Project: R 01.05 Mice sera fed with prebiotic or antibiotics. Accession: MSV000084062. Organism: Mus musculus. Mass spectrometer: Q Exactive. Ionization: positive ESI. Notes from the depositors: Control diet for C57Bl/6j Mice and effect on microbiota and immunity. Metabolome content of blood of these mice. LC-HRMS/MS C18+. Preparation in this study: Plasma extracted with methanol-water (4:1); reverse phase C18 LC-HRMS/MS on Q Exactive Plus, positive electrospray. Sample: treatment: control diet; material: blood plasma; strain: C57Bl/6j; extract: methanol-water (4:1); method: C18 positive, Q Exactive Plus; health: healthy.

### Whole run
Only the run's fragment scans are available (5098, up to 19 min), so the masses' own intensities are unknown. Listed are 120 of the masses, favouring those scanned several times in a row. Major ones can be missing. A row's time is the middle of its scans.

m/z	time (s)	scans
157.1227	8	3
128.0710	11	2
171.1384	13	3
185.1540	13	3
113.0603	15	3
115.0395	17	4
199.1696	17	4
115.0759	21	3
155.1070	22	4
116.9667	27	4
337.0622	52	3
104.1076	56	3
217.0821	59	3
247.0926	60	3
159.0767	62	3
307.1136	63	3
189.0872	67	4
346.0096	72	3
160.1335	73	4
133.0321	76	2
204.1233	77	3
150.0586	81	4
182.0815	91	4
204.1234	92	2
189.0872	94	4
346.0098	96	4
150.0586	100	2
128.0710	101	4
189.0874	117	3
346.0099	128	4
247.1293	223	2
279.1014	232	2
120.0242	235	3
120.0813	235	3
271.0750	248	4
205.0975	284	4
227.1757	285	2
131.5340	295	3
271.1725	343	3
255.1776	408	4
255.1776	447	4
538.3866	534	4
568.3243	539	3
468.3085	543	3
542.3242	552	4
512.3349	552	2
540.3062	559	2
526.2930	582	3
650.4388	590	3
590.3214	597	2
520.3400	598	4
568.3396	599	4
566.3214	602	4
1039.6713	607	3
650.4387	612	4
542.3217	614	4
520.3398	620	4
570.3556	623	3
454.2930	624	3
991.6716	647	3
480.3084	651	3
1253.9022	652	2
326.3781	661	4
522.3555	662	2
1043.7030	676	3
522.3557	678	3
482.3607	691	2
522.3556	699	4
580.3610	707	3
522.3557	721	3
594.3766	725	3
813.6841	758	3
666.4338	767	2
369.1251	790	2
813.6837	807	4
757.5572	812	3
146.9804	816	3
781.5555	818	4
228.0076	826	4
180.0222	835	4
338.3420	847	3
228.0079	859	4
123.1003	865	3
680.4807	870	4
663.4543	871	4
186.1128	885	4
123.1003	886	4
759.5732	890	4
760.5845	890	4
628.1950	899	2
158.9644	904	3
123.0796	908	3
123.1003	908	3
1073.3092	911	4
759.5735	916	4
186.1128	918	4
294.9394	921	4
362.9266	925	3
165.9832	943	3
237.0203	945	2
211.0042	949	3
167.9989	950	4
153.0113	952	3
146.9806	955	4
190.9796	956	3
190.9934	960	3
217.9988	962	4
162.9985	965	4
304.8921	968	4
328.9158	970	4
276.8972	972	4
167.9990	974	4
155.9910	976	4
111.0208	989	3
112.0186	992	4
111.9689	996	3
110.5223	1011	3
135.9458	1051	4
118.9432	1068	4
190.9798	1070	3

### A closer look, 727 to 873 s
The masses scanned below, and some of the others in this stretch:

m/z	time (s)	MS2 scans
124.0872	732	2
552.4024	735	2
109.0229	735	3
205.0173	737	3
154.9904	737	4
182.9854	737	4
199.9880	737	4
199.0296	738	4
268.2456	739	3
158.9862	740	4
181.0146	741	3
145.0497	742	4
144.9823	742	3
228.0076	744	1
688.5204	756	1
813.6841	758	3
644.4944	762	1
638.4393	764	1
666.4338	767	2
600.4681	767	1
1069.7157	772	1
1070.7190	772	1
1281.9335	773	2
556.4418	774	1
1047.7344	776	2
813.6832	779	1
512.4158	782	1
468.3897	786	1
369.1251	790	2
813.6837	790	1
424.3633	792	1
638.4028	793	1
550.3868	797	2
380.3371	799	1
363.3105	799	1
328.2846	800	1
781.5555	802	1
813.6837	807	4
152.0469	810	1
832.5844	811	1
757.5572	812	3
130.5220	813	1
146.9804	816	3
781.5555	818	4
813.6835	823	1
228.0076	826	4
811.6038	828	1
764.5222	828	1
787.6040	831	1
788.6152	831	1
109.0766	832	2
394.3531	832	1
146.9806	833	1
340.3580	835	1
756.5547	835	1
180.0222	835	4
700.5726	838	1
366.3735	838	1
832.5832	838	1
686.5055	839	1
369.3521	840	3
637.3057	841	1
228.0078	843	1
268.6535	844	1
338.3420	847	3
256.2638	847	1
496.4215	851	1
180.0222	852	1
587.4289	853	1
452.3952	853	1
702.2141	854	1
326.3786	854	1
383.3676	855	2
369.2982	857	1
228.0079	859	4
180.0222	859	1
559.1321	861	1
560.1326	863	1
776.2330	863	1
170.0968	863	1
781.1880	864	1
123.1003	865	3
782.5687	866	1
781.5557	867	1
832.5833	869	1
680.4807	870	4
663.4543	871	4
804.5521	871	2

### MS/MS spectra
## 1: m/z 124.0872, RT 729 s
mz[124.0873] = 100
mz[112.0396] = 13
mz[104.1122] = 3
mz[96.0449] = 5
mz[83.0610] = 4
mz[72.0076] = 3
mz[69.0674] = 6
Ion formula probably C6H10N3+. A better scan would help confirm this.

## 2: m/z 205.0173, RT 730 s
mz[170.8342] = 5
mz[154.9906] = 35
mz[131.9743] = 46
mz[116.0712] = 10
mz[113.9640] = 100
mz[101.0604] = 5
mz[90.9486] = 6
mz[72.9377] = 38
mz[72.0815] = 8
Likely inorganic or metal-containing ion.

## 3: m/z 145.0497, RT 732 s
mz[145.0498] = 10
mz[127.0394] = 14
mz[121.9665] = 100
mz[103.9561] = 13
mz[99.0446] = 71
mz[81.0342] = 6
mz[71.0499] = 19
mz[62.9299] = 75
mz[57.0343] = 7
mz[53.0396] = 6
The ion is C6H9O4+. Much of the strong signal is not assigned to this ion.

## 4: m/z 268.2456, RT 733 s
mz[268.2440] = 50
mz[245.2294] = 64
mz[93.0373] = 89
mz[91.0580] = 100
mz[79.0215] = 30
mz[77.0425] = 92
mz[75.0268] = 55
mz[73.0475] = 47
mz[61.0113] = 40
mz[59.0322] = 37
Unassigned.

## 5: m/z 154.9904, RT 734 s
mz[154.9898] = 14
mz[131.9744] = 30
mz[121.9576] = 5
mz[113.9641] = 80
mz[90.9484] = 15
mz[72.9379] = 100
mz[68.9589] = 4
Likely inorganic or metal-containing ion.

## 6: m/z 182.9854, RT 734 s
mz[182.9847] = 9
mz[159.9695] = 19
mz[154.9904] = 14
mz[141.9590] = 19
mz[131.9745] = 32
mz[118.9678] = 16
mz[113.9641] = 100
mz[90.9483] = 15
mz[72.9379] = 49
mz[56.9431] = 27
Likely inorganic or metal-containing ion.

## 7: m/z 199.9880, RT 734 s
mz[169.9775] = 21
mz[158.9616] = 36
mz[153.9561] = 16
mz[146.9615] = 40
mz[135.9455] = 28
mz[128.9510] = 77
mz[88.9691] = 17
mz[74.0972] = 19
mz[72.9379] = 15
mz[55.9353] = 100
Likely inorganic or metal-containing ion.

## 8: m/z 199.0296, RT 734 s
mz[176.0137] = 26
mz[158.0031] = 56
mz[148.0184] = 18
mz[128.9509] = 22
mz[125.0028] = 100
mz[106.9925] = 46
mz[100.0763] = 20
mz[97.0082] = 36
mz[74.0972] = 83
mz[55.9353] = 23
Unknown.

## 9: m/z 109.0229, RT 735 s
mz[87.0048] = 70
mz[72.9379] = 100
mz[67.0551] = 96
Likely inorganic or metal-containing ion. A better scan would help confirm this.

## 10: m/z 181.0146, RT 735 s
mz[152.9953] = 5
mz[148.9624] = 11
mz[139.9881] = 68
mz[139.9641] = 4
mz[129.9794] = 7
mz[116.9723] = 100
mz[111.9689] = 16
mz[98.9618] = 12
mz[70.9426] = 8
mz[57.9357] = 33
Likely inorganic or metal-containing ion.

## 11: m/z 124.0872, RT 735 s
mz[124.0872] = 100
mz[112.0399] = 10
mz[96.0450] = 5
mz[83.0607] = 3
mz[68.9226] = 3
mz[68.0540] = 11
The ion is C6H10N3+. A better scan would help confirm this.

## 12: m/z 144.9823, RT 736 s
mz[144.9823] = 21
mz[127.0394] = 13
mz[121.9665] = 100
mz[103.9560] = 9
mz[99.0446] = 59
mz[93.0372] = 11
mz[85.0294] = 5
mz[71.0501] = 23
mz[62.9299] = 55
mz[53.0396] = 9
Likely inorganic or metal-containing ion. A better scan would help confirm this.

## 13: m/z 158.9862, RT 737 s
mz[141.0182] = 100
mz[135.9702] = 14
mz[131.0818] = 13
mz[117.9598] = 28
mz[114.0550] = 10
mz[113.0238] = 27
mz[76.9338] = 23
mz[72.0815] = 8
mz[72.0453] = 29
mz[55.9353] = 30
Not annotated.

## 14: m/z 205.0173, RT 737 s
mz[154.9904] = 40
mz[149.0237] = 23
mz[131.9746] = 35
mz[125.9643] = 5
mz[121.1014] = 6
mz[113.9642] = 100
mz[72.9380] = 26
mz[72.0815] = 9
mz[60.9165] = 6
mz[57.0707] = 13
Likely inorganic or metal-containing ion.

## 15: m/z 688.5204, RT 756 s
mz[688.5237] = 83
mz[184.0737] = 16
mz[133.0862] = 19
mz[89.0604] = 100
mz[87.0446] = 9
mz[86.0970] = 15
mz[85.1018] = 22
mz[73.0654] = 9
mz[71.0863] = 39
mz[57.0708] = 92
Tentatively CCCCCCCCCCCCOCCOCCOCCOCCOCCOCCOCCOCCOCCOCCOCCO or a related isomer (C34H70O12, [M+NH4]+). Likely class: Organooxygen compounds.
Peak assignments:
  57.0708 C4H9+
  71.0863 C5H11+
  73.0654 C4H9O+
  85.1018 C6H13+
  87.0446 C4H7O2+
  89.0604 C4H9O2+
  133.0862 C6H13O3+
  688.5237 C34H74NO12+ precursor

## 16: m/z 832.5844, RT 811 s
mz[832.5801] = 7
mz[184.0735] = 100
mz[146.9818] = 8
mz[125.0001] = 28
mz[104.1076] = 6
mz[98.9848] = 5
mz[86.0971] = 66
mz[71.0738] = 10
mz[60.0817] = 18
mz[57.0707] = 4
The ion is C46H84NNaO8P+. Likely class: Glycerophospholipids. Another ion of the same compound would help confirm this.
Peak assignments:
  60.0817 C3H10N+
  86.0971 C5H12N+
  104.1076 C5H14NO+
  146.9818 C2H5NaO4P+
  832.5801 C46H84NNaO8P+ precursor

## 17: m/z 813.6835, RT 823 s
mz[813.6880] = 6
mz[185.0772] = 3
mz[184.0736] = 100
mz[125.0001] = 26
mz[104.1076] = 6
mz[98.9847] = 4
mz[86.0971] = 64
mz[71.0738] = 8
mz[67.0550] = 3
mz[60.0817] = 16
Level 3: SM 42:2;O2 | C47H93N2O6P | [M+H]+.
Peak assignments:
  60.0817 C3H10N+
  86.0971 C5H12N+
  104.1076 C5H14NO+
  125.0001 C2H6O4P+
  184.0736 C5H15NO4P+
  813.6880 C47H94N2O6P+ precursor

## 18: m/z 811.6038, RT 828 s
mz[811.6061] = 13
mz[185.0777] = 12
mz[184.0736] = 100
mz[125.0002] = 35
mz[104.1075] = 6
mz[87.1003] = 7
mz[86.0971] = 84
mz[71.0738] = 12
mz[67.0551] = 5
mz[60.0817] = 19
Likely the lipid PC 38:4 (C46H84NO8P, [M+H]+). The selected precursor is its M+1 isotope peak.

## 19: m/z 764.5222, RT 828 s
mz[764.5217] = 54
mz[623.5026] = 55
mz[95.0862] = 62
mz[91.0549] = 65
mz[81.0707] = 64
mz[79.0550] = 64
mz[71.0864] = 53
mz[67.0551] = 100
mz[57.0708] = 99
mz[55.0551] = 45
The ion is C43H75NO8P+. Likely class: Glycerophospholipids.
Peak assignments:
  55.0551 C4H7+
  57.0708 C4H9+
  67.0551 C5H7+
  71.0864 C5H11+
  79.0550 C6H7+
  81.0707 C6H9+
  91.0549 C7H7+
  95.0862 C7H11+
  764.5217 C43H75NO8P+ precursor

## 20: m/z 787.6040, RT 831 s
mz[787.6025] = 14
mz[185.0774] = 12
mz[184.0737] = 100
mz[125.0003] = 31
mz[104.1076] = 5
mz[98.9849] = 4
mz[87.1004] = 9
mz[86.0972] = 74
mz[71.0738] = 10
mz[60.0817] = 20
The ion is C44H85NO8P+. Likely class: Glycerophospholipids. The selected precursor is its M+1 isotope peak.

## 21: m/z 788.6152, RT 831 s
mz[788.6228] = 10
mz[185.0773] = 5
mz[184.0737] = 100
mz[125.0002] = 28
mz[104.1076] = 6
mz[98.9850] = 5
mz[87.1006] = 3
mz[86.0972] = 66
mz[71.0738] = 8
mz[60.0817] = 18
Lipid: PC 36:1 (C44H86NO8P, [M+H]+). Sum composition; the individual chains are not resolved.
Peak assignments:
  60.0817 C3H10N+
  86.0972 C5H12N+
  98.9850 H4O4P+
  104.1076 C5H14NO+
  125.0002 C2H6O4P+
  184.0737 C5H15NO4P+
  788.6228 C44H87NO8P+ precursor

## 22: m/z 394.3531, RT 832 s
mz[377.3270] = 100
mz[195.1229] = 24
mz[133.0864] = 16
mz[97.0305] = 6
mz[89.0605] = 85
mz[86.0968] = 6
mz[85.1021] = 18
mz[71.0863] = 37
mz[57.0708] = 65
Ion C21H48NO5+, likely [M+NH4]+ of C21H44O5; structure open. Likely class: Organooxygen compounds.
Peak assignments:
  57.0708 C4H9+
  71.0863 C5H11+
  85.1021 C6H13+
  195.1229 C8H19O5+
  377.3270 C21H45O5+
Ranked candidates for C21H44O5 [M+NH4]+:
  2-[2-[2-(2-tridecoxyethoxy)ethoxy]ethoxy]ethanol, CCCCCCCCCCCCCOCCOCCOCCOCCO, p=49%
  2-[2-[2-[2-(11-methyldodecoxy)ethoxy]ethoxy]ethoxy]ethanol, CC(C)CCCCCCCCCCOCCOCCOCCOCCO, p=6%
  not listed, p=45%

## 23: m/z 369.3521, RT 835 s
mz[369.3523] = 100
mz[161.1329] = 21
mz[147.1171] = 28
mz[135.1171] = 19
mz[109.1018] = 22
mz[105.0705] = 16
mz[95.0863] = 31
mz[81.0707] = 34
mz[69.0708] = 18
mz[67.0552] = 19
The ion is C27H45+. Likely class: Steroids and steroid derivatives.
Peak assignments:
  67.0552 C5H7+
  69.0708 C5H9+
  81.0707 C6H9+
  95.0863 C7H11+
  105.0705 C8H9+
  109.1018 C8H13+
  135.1171 C10H15+
  147.1171 C11H15+
  161.1329 C12H17+
  369.3523 C27H45+ precursor

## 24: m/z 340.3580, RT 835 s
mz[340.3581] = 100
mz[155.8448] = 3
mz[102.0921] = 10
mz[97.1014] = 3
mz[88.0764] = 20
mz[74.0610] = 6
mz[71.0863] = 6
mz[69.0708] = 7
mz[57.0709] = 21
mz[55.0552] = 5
Tentatively Docosanamide, CCCCCCCCCCCCCCCCCCCCCC(N)=O or a related isomer (C22H45NO, [M+H]+). Likely class: Fatty Acyls.
Peak assignments:
  55.0552 C4H7+
  57.0709 C4H9+
  69.0708 C5H9+
  71.0863 C5H11+
  74.0610 C3H8NO+
  88.0764 C4H10NO+
  97.1014 C7H13+
  102.0921 C5H12NO+
  340.3581 C22H46NO+ precursor

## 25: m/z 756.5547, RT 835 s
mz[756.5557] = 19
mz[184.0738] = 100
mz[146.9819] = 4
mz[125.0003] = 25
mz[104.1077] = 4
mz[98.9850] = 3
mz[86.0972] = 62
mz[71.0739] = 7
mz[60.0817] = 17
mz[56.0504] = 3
[M+H]+ of PC 34:3, C42H78NO8P.
Peak assignments:
  60.0817 C3H10N+
  86.0972 C5H12N+
  125.0003 C2H6O4P+
  184.0738 C5H15NO4P+
  756.5557 C42H79NO8P+ precursor

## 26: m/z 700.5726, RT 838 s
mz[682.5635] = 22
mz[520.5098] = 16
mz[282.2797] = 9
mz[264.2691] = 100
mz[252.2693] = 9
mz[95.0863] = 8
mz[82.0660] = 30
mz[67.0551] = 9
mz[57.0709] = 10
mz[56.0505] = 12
HexCer 18:1;O2/16:0, C40H77NO8, [M+H]+; hexosylceramide by its class-specific fragments.
Peak assignments:
  56.0505 C3H6N+
  57.0709 C4H9+
  67.0551 C5H7+
  82.0660 C5H8N+
  95.0863 C7H11+
  252.2693 C17H34N+
  264.2691 C18H34N+
  282.2797 C18H36NO+
  520.5098 C34H66NO2+
  682.5635 C40H76NO7+

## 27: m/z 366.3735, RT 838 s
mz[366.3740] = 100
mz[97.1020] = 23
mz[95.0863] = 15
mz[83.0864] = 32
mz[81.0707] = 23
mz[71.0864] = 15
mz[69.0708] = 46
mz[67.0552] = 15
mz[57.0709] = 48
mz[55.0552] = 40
Ion C24H48NO+, likely [M+H]+ of C24H47NO; structure open.
Peak assignments:
  55.0552 C4H7+
  57.0709 C4H9+
  67.0552 C5H7+
  69.0708 C5H9+
  71.0864 C5H11+
  81.0707 C6H9+
  83.0864 C6H11+
  95.0863 C7H11+
  97.1020 C7H13+
  366.3740 C24H48NO+ precursor

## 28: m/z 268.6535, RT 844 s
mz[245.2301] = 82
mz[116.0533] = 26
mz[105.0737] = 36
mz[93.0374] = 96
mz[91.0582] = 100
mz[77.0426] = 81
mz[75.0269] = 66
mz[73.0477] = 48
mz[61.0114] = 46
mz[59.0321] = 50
Not annotated.

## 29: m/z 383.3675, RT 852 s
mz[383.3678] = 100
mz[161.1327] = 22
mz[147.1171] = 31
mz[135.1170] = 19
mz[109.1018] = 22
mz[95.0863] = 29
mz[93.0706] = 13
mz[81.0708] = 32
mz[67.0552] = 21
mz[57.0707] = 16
The ion is C28H47+. Likely class: Steroids and steroid derivatives.
Peak assignments:
  57.0707 C4H9+
  67.0552 C5H7+
  81.0708 C6H9+
  93.0706 C7H9+
  95.0863 C7H11+
  109.1018 C8H13+
  135.1170 C10H15+
  147.1171 C11H15+
  161.1327 C12H17+
  383.3678 C28H47+ precursor
Ranked candidates:
  Campesterol, CC(C)C(C)CCC(C)C1CCC2C3CC=C4CC(O)CCC4(C)C3CCC12C as [M+H-H2O]+, p=26%
  6alpha-hydroxycampestanol, CC(C)C(C)CCC(C)C1CCC2C3CC(O)C4CC(O)CCC4(C)C3CCC12C as [M+H-2H2O]+, p=4%
  not listed, p=70%

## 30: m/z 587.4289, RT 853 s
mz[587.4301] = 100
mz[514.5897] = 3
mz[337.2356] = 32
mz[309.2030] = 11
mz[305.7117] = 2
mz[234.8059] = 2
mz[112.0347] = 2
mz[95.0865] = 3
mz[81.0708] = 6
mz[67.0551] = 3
Ion formula probably C34H60NaO6+.
Peak assignments:
  67.0551 C5H7+
  81.0708 C6H9+
  95.0865 C7H11+
  337.2356 C18H34NaO4+
  587.4301 C34H60NaO6+ precursor

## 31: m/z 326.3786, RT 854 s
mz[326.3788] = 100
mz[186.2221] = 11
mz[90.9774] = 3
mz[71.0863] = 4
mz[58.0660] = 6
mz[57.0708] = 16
The ion is C22H48N+. Likely class: Organonitrogen compounds.
Peak assignments:
  57.0708 C4H9+
  58.0660 C3H8N+
  71.0863 C5H11+
  186.2221 C12H28N+
  326.3788 C22H48N+ precursor

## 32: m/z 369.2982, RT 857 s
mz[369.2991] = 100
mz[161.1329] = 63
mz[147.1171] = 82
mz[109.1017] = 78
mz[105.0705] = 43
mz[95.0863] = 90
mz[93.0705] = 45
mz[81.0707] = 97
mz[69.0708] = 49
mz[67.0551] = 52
The ion is C22H41O4+.
Peak assignments:
  67.0551 C5H7+
  69.0708 C5H9+
  81.0707 C6H9+
  93.0705 C7H9+
  95.0863 C7H11+
  105.0705 C8H9+
  109.1017 C8H13+
  147.1171 C11H15+
  161.1329 C12H17+
  369.2991 C22H41O4+ precursor

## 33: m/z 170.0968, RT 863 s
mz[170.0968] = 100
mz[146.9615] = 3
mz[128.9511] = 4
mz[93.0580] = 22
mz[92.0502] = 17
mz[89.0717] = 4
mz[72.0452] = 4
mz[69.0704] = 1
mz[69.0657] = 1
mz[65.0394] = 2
The ion is C12H12N+. Likely class: Benzene and substituted derivatives.
Peak assignments:
  65.0394 C5H5+
  92.0502 C6H6N+
  93.0580 C6H7N+•
  170.0968 C12H12N+ precursor

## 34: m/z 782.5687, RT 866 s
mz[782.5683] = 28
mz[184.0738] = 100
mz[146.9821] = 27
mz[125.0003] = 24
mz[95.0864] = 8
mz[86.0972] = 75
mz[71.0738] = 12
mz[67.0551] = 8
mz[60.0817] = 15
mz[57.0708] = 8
The ion is C42H82NNaO8P+. Likely class: Glycerophospholipids.
Peak assignments:
  57.0708 C4H9+
  60.0817 C3H10N+
  67.0551 C5H7+
  86.0972 C5H12N+
  95.0864 C7H11+
  146.9821 C2H5NaO4P+
  782.5683 C42H82NNaO8P+ precursor

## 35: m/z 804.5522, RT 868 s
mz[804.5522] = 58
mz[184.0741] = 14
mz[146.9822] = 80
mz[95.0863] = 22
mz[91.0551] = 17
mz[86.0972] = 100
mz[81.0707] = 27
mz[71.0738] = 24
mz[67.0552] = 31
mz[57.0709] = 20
Ion C44H80NNaO8P+, likely [M+Na]+ of C44H80NO8P; structure open. Likely class: Glycerophospholipids.
Peak assignments:
  57.0709 C4H9+
  67.0552 C5H7+
  81.0707 C6H9+
  86.0972 C5H12N+
  91.0551 C7H7+
  95.0863 C7H11+
  146.9822 C2H5NaO4P+
  804.5522 C44H80NNaO8P+ precursor

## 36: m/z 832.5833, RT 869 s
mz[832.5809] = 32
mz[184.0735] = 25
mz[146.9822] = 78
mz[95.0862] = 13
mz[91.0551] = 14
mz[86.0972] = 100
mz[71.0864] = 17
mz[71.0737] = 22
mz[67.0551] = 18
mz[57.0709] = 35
Tentatively the lipid PC 38:4 (C46H84NO8P, [M+Na]+).
Peak assignments:
  57.0709 C4H9+
  67.0551 C5H7+
  71.0864 C5H11+
  86.0972 C5H12N+
  91.0551 C7H7+
  95.0862 C7H11+
  146.9822 C2H5NaO4P+
  832.5809 C46H84NNaO8P+ precursor

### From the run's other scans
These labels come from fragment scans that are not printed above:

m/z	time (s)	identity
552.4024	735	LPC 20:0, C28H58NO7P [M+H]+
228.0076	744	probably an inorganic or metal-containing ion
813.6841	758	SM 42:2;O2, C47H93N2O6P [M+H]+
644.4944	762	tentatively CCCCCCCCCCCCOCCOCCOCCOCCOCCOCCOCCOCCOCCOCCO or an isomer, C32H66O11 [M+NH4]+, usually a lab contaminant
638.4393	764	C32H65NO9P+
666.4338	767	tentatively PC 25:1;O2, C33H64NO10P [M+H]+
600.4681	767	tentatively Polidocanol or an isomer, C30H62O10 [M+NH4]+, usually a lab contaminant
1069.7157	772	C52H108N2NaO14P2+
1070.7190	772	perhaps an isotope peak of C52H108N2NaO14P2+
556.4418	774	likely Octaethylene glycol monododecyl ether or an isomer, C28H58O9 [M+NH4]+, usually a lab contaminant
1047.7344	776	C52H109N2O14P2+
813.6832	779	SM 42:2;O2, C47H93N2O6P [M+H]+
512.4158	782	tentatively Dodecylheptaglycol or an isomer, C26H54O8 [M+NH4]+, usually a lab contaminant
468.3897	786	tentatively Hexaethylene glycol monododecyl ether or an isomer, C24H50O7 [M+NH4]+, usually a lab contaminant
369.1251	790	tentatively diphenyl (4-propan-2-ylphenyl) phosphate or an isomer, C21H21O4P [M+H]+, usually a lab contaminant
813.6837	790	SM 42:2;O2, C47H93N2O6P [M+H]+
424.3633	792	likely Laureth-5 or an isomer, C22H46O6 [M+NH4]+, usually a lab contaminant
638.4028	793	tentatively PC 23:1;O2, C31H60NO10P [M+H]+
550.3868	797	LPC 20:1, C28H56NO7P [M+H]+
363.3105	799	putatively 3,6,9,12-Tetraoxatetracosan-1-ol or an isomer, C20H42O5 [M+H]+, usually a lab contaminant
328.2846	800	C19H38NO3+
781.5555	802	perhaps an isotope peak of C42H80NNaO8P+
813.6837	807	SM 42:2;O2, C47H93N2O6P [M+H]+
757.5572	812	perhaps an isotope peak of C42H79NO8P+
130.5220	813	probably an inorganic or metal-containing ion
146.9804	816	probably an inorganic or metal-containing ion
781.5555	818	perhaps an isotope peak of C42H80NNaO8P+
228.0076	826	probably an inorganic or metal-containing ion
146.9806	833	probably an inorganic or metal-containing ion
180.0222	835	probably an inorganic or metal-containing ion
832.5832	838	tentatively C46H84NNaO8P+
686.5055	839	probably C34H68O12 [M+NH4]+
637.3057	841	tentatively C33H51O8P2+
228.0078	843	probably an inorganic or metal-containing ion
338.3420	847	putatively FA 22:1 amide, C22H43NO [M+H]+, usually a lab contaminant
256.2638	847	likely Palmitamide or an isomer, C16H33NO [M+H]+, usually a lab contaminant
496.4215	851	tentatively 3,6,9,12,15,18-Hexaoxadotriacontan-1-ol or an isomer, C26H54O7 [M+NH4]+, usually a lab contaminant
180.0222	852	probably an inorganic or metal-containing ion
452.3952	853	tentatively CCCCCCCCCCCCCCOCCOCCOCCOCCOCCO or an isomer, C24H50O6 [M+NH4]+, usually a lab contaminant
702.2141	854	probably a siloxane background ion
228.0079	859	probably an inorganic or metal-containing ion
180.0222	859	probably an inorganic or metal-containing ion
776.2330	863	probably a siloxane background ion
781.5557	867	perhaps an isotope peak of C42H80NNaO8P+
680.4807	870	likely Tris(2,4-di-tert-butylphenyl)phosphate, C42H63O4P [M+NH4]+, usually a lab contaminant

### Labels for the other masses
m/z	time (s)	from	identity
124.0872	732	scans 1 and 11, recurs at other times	tentatively C6H10N3+ (perhaps background, or a peak's tail)
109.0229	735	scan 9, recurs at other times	probably an inorganic or metal-containing ion (perhaps background, or a peak's tail)
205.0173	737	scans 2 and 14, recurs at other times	probably an inorganic or metal-containing ion (perhaps background, or a peak's tail)
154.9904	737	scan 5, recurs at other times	probably an inorganic or metal-containing ion (perhaps background, or a peak's tail)
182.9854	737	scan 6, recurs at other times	probably an inorganic or metal-containing ion (perhaps background, or a peak's tail)
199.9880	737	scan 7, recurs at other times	probably an inorganic or metal-containing ion (perhaps background, or a peak's tail)
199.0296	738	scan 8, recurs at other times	not assigned (perhaps background, or a peak's tail)
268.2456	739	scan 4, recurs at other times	not assigned (perhaps background, or a peak's tail)
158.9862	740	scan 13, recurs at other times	not assigned (perhaps background, or a peak's tail)
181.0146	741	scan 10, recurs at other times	probably an inorganic or metal-containing ion (perhaps background, or a peak's tail)
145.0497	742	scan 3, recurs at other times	probably C6H9O4+ (the spectrum may be mixed) (perhaps background, or a peak's tail)
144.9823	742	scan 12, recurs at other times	probably an inorganic or metal-containing ion (perhaps background, or a peak's tail)
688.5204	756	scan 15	tentatively CCCCCCCCCCCCOCCOCCOCCOCCOCCOCCOCCOCCOCCOCCOCCO or an isomer, C34H70O12 [M+NH4]+, usually a lab contaminant
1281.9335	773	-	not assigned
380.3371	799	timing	probably [M+NH4]+ of the molecule that gives 363.3105 (putatively 3,6,9,12-Tetraoxatetracosan-1-ol or an isomer), usually a lab contaminant
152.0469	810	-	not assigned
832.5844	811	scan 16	probably C46H84NNaO8P+
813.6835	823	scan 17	SM 42:2;O2, C47H93N2O6P [M+H]+
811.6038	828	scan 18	perhaps an isotope peak of C46H85NO8P+
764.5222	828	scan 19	C43H75NO8P+
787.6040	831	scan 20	perhaps an isotope peak of C44H85NO8P+
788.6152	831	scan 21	PC 36:1, C44H86NO8P [M+H]+
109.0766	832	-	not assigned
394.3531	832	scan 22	probably C21H44O5 [M+NH4]+
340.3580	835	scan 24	tentatively Docosanamide or an isomer, C22H45NO [M+H]+, usually a lab contaminant
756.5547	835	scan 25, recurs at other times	PC 34:3, C42H78NO8P [M+H]+ (perhaps background, or a peak's tail)
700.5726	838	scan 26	HexCer 18:1;O2/16:0, C40H77NO8 [M+H]+
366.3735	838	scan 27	probably C24H47NO [M+H]+
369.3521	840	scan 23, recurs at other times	C27H45+ (perhaps background, or a peak's tail)
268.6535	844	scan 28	not assigned
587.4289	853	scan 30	tentatively C34H60NaO6+
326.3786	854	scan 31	C22H48N+
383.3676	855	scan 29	C28H47+
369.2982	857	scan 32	C22H41O4+
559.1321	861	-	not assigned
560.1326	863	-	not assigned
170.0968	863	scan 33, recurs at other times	C12H12N+ (perhaps background, or a peak's tail)
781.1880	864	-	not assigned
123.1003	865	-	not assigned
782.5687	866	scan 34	C42H82NNaO8P+
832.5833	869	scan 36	tentatively PC 38:4, C46H84NO8P [M+Na]+
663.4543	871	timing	probably [M+H]+ of the molecule that gives 680.4807 (likely Tris(2,4-di-tert-butylphenyl)phosphate), usually a lab contaminant
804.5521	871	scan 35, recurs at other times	probably C44H80NO8P [M+Na]+ (perhaps background, or a peak's tail)

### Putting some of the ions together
- At 799 s, 2 masses probably come from one molecule, putatively 3,6,9,12-Tetraoxatetracosan-1-ol or an isomer (C20H42O5), usually a lab contaminant: 363.3105 [M+H]+ and 380.3371 [M+NH4]+.
- At 870 s, 2 masses probably come from one molecule, likely Tris(2,4-di-tert-butylphenyl)phosphate (C42H63O4P), usually a lab contaminant: 680.4807 [M+NH4]+ and 663.4543 [M+H]+.